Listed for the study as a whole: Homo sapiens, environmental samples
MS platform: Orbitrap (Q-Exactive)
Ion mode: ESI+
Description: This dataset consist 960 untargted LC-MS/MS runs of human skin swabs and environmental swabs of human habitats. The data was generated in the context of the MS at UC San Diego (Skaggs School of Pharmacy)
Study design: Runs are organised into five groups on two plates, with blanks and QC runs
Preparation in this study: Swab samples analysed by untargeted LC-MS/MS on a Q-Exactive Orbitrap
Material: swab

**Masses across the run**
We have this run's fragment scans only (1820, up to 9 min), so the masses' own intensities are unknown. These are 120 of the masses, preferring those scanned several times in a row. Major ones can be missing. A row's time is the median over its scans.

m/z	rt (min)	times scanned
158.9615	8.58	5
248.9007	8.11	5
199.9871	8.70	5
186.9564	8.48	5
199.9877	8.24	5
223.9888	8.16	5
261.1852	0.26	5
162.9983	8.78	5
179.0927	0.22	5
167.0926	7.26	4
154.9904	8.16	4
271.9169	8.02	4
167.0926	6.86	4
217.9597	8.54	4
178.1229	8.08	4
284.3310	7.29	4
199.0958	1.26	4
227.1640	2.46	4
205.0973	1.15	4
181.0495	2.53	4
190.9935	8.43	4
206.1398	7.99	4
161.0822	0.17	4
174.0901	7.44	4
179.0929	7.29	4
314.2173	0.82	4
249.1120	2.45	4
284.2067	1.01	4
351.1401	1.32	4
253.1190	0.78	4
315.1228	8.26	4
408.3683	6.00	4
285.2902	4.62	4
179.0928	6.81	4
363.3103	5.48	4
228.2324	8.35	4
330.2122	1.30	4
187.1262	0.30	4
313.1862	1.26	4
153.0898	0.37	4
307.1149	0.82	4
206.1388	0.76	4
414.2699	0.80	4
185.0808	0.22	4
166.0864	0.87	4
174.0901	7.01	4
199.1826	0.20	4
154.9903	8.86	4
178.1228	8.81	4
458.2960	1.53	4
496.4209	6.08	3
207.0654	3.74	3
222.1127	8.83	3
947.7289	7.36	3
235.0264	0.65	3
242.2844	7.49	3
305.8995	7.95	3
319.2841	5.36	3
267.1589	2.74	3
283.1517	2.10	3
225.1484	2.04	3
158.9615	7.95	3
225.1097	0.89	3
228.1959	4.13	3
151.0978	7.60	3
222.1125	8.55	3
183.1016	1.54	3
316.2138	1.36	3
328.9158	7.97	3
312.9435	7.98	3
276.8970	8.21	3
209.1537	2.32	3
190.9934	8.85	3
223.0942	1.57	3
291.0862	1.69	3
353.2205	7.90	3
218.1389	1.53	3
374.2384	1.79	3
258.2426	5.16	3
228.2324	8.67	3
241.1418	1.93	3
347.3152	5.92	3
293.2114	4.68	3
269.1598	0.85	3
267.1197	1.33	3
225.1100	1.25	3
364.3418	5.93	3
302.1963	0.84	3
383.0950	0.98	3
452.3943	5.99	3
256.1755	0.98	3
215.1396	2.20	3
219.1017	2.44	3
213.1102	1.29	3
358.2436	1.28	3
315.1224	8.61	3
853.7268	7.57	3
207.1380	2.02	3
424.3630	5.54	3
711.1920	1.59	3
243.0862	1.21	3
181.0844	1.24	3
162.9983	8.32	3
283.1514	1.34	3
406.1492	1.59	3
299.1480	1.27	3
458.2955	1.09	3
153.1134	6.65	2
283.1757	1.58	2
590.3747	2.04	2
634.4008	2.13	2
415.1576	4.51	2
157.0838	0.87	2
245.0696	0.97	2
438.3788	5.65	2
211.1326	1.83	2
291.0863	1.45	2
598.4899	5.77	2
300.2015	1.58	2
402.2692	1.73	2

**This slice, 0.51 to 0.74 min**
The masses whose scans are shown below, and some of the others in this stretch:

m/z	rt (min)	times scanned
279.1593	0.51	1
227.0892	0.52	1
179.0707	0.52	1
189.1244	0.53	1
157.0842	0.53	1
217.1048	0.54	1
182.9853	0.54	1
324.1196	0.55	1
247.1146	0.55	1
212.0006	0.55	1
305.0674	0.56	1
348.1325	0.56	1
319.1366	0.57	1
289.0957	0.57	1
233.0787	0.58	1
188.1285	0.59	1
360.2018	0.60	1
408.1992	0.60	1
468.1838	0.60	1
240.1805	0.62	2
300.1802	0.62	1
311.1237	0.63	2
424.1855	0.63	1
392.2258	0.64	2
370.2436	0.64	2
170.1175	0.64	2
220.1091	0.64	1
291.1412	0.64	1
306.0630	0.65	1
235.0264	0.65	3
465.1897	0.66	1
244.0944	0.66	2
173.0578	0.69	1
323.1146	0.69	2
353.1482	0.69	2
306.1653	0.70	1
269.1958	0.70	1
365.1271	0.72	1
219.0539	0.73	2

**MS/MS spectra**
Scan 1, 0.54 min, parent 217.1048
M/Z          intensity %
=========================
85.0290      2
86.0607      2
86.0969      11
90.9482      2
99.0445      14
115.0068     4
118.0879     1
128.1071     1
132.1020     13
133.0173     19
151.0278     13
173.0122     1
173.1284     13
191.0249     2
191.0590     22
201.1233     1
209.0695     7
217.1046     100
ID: Small ions: 86.0969 C5H12N+, 86.0607 C4H8NO+. Often a marker: 86.0969 (leucine or isoleucine immonium); isomers are possible. No confident formula. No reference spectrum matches.

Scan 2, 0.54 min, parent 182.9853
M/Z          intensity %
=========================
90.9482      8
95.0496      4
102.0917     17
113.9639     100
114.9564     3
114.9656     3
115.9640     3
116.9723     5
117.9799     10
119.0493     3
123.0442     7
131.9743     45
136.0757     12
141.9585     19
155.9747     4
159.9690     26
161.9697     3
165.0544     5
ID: Reads as inorganic or metal-containing ion. Estimated probability 0.80.

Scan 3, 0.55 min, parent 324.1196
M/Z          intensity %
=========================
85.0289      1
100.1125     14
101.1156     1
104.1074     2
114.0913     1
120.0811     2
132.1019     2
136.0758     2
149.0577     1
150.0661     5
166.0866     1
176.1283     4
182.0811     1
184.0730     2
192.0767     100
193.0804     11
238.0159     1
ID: Mass differences fit C5H8O4 to 192.0767. Small ions: 100.1125 C6H14N+. Ranked ion formulas (unconfirmed): C14H18N3O6+, score 0.29. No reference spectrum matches.

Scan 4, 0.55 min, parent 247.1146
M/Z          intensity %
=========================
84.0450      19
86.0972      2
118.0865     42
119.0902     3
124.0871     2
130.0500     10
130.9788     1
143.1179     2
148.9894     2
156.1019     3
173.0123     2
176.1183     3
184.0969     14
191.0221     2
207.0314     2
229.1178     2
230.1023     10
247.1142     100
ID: No confident formula. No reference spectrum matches.

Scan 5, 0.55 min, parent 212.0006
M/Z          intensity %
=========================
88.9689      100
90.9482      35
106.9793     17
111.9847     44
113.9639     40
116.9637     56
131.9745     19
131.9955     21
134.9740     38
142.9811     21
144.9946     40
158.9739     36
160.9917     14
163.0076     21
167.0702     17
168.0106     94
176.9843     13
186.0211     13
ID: Probably not a sample metabolite as such: iron adduct ion, FeC7H10NO3+. Estimated probability 0.93.

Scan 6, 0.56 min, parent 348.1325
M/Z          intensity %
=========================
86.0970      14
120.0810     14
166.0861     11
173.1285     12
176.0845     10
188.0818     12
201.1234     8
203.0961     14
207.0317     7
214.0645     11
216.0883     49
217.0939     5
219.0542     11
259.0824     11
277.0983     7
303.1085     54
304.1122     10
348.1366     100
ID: Small ions: 120.0810 C8H10N+, 86.0970 C5H12N+. Often a marker: 120.0810 (phenylalanine immonium), 86.0970 (leucine or isoleucine immonium); isomers are possible. No confident formula. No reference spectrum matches.

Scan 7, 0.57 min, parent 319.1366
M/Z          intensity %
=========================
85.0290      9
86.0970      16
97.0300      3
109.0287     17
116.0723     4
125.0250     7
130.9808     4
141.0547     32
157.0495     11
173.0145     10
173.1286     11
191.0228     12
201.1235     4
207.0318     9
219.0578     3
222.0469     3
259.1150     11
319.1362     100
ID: Probably not a sample metabolite as such: magnesium adduct ion, MgC14H24O5Na+. Estimated probability 0.55.

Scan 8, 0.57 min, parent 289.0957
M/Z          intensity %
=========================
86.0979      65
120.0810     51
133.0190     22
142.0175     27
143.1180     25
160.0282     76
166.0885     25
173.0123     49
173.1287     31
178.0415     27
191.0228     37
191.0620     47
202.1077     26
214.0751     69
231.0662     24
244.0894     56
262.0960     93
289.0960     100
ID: Small ions: 173.1287 C8H17N2O2+, 143.1180 C7H15N2O+, 120.0810 C8H10N+. Often a marker: 120.0810 (phenylalanine immonium); isomers are possible. No confident formula. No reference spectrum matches.

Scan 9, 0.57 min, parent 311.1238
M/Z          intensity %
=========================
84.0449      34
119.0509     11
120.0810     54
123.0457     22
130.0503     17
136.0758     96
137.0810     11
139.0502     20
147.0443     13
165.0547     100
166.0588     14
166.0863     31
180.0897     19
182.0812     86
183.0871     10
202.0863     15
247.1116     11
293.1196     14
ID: C14H18N2O6, [M+H]+: Glutamyltyrosine or an isomer (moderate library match). NC(CCC(O)=NC(Cc1ccc(O)cc1)C(=O)O)C(=O)O Ambiguous: alpha-Glutamyl-Tyrosine (NC(CCC(=O)O)C(=O)NC(Cc1ccc(O)cc1)C(=O)O) fits too.
Assigned peaks: 84.0449: C4H6NO+ | 130.0503: C5H8NO3+ loss of C9H11NO3 | 136.0758: C8H10NO+ loss of C6H9NO5 | 147.0443: C9H7O2+ loss of C5H12N2O4 | 165.0547: C9H9O3+ loss of C5H10N2O3 | 182.0812: C9H12NO3+ loss of C5H7NO3 | 202.0863: C12H12NO2+ loss of C2H7NO4

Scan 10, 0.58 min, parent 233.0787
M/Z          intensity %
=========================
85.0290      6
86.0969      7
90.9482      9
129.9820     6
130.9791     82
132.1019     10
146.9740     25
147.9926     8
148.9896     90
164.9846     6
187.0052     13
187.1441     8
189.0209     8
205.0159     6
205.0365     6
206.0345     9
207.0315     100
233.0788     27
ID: Best ion formula, uncertain: C11H14NaO4+. Another ion of the same compound would help confirm this. Much of the strong signal is not assigned to this ion.

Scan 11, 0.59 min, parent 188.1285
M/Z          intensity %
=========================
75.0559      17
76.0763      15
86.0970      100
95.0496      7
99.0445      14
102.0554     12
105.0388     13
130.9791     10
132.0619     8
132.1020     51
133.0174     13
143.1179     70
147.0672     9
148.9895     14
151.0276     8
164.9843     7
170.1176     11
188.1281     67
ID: The ion is C9H18NO3+. A better scan would help confirm this. Estimated probability 0.98.
Assigned peaks: 76.0763: C3H10NO+ loss of C6H8O2 | 86.0970: C5H12N+ loss of C4H6O3 | 95.0496: C6H7O+ | 99.0445: C5H7O2+ loss of C4H11NO | 102.0554: C4H8NO2+ loss of C5H10O | 132.1020: C6H14NO2+ loss of C3H4O | 170.1176: C9H16NO2+ loss of H2O | 188.1281: C9H18NO3+ precursor

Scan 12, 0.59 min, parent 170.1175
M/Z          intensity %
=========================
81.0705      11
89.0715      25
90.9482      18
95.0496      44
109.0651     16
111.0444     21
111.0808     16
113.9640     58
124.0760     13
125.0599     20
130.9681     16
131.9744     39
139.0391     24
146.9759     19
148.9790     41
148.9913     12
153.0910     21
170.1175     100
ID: The ion is C9H16NO2+. Possibly formed in the source.

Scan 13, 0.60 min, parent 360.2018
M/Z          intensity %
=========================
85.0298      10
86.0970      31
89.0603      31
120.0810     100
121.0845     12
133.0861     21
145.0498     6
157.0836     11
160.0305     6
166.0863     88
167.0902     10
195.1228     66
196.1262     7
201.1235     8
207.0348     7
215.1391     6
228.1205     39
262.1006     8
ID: Best ion formula, uncertain: C17H30NO7+. A better scan would help confirm this. Estimated probability 0.84.
Assigned peaks: 89.0603: C4H9O2+ | 145.0498: C6H9O4+ | 166.0863: C9H12NO2+ loss of C8H18O5 | 195.1228: C8H19O5+ loss of C9H11NO2

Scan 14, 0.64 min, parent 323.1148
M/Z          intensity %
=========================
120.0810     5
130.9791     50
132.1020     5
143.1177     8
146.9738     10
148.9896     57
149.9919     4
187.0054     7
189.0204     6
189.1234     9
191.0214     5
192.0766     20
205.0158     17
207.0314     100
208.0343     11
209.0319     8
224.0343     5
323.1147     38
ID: Small ions: 132.1020 C6H14NO2+, 120.0810 C8H10N+. No confident formula. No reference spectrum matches.

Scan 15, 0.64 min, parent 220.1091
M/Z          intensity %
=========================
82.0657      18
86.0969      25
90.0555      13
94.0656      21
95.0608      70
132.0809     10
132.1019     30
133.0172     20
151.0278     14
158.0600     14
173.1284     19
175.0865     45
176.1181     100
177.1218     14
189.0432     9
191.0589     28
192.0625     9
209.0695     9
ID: Likely formula C11H13N3O2 ([M+H]+, ion C11H14N3O2+). Estimated probability 0.76.
Assigned peaks: 82.0657: C5H8N+ loss of C6H6N2O2 | 90.0555: C3H8NO2+ loss of C8H6N2 | 94.0656: C6H8N+ loss of C5H6N2O2 | 95.0608: C5H7N2+ loss of C6H7NO2 | 132.0809: C9H10N+ loss of C2H4N2O2 | 158.0600: C10H8NO+ loss of CH6N2O | 175.0865: C10H11N2O+ loss of CH3NO | 176.1181: C10H14N3+ loss of CO2

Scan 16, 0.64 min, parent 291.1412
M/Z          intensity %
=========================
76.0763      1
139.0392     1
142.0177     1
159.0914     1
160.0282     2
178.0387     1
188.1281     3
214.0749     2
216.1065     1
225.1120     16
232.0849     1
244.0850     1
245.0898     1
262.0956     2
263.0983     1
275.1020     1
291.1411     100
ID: Best ion formula, uncertain: C11H24NaO7+. Another ion of the same compound would help confirm this.

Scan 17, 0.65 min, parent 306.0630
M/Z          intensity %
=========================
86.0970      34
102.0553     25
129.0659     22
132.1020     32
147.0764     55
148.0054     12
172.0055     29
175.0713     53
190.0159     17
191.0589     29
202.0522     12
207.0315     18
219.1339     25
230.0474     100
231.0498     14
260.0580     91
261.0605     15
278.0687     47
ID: Mass differences fit CO to 278.0687, CH2O2 to 260.0580. Small ions: 132.1020 C6H14NO2+, 102.0553 C4H8NO2+, 86.0970 C5H12N+. Often a marker: 86.0970 (leucine or isoleucine immonium); isomers are possible. No confident formula. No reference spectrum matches.

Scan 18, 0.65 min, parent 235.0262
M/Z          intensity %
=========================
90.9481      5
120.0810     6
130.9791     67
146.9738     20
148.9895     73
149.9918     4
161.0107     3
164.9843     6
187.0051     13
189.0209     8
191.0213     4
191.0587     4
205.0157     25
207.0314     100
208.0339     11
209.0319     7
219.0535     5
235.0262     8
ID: Probably not a sample metabolite as such: iron adduct ion, FeC7H15O5+. Estimated probability 0.87.

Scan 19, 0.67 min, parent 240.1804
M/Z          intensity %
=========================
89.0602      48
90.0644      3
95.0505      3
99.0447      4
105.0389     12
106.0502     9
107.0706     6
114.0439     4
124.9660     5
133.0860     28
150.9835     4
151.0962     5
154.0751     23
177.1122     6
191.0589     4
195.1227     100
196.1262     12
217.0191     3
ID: [M+NH4]+ of C10H22O5, probably 3,6,9,12-Tetraoxatetradecan-1-ol, CCOCCOCCOCCOCCO. Estimated probability 0.70.
Assigned peaks: 89.0602: C4H9O2+ | 107.0706: C4H11O3+ loss of C6H15NO2 | 151.0962: C6H15O4+ loss of C4H11NO | 177.1122: C8H17O4+ | 195.1227: C8H19O5+ loss of C2H7N
Structure candidates for C10H22O5 [M+NH4]+, most likely first: 3,6,9,12-Tetraoxatetradecan-1-ol, CCOCCOCCOCCOCCO, p=70% | something else, p=30%

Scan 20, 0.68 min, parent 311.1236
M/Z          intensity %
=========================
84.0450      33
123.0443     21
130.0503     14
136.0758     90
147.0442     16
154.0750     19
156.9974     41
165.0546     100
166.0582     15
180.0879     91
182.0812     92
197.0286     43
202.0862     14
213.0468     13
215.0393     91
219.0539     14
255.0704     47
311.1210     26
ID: [M+H]+ of C14H18N2O6, probably Glutamyltyrosine, NC(CCC(=O)NC(Cc1ccc(O)cc1)C(=O)O)C(=O)O. Estimated probability 0.86.
Assigned peaks: 84.0450: C4H6NO+ | 123.0443: C7H7O2+ loss of C7H12N2O4 | 130.0503: C5H8NO3+ loss of C9H11NO3 | 136.0758: C8H10NO+ tyrosine immonium | 147.0442: C9H7O2+ loss of C5H12N2O4 | 154.0750: C7H10N2O2+• | 165.0546: C9H9O3+ loss of C5H10N2O3 | 180.0879: C6H14NO5+ loss of C8H5NO | 182.0812: C9H12NO3+ loss of C5H7NO3 | 202.0862: C12H12NO2+ loss of C2H7NO4 | 219.0539: C11H9NO4+• | 311.1210: C14H19N2O6+ precursor
Structure candidates for C14H18N2O6 [M+H]+, most likely first: Glutamyltyrosine, NC(CCC(=O)NC(Cc1ccc(O)cc1)C(=O)O)C(=O)O, p=86% | something else, p=14%

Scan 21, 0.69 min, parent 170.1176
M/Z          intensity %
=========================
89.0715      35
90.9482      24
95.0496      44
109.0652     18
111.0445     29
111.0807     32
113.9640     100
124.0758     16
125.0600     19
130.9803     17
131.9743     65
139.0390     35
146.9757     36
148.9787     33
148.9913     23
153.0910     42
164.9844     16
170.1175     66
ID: The ion is C9H16NO2+. Possibly formed in the source. Much of the strong signal is not assigned to this ion.

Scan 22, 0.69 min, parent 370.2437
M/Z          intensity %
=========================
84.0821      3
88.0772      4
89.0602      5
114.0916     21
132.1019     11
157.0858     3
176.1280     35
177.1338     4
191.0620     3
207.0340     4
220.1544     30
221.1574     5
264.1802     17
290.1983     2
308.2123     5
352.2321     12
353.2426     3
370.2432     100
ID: Best ion formula, uncertain: C16H36NO8+. Estimated probability 0.63.
Assigned peaks: 89.0602: C4H9O2+ | 114.0916: C6H12NO+ | 132.1019: C6H14NO2+ | 157.0858: C8H13O3+ | 176.1280: C8H18NO3+ loss of C8H18O5 | 220.1544: C10H22NO4+ loss of C6H14O4 | 264.1802: C12H26NO5+ loss of C4H10O3 | 370.2432: C16H36NO8+ precursor

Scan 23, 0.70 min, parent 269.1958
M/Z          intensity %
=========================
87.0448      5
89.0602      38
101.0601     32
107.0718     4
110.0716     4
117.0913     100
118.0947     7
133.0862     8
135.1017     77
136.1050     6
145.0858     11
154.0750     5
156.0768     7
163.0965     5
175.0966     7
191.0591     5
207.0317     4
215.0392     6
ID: The ion is C12H29O6+. Estimated probability 0.98.
Assigned peaks: 87.0448: C4H7O2+ | 89.0602: C4H9O2+ | 101.0601: C5H9O2+ | 117.0913: C6H13O2+ | 135.1017: C6H15O3+ loss of C6H14O3 | 145.0858: C7H13O3+

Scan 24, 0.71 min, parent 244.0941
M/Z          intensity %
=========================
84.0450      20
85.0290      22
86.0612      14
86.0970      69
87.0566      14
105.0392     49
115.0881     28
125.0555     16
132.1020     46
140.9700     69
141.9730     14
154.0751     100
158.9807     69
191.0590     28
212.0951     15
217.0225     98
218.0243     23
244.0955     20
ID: Small ions: 132.1020 C6H14NO2+, 86.0970 C5H12N+, 85.0290 C4H5O2+, 84.0450 C4H6NO+. Often a marker: 86.0970 (leucine or isoleucine immonium), 84.0450 (glutamate or glutamine fragment); isomers are possible. No confident formula. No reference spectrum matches.

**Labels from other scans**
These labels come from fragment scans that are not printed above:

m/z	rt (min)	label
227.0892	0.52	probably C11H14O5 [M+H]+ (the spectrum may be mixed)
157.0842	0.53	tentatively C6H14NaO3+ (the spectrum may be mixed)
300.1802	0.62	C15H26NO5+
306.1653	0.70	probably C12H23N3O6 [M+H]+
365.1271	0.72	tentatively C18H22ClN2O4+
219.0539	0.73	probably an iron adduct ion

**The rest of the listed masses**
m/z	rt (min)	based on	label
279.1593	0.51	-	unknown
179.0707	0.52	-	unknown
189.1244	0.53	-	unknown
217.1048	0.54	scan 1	unknown
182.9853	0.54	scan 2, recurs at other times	probably an inorganic or metal-containing ion (perhaps background, or a peak's tail)
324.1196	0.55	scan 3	unknown
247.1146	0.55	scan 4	unknown
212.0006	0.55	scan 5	probably an iron adduct ion
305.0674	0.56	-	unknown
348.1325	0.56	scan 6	unknown
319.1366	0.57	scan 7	probably a magnesium adduct ion
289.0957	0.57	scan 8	unknown
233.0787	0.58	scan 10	tentatively C11H14NaO4+ (the spectrum may be mixed)
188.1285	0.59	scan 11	probably C9H18NO3+
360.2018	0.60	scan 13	tentatively C17H30NO7+
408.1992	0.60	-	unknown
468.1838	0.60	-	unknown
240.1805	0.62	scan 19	likely 3,6,9,12-Tetraoxatetradecan-1-ol, C10H22O5 [M+NH4]+, usually a lab contaminant
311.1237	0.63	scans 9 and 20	likely Glutamyltyrosine, C14H18N2O6 [M+H]+
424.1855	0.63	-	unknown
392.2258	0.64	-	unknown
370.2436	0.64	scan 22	tentatively C16H36NO8+, in a PEG-type series, so probably a contaminant
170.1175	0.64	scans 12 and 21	probably C9H16NO2+
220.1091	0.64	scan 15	probably C11H13N3O2 [M+H]+
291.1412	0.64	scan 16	tentatively C11H24NaO7+
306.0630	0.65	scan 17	unknown
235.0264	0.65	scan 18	probably an iron adduct ion
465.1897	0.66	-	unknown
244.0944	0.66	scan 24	unknown
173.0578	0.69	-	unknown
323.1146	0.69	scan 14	unknown
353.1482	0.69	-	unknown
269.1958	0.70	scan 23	C12H29O6+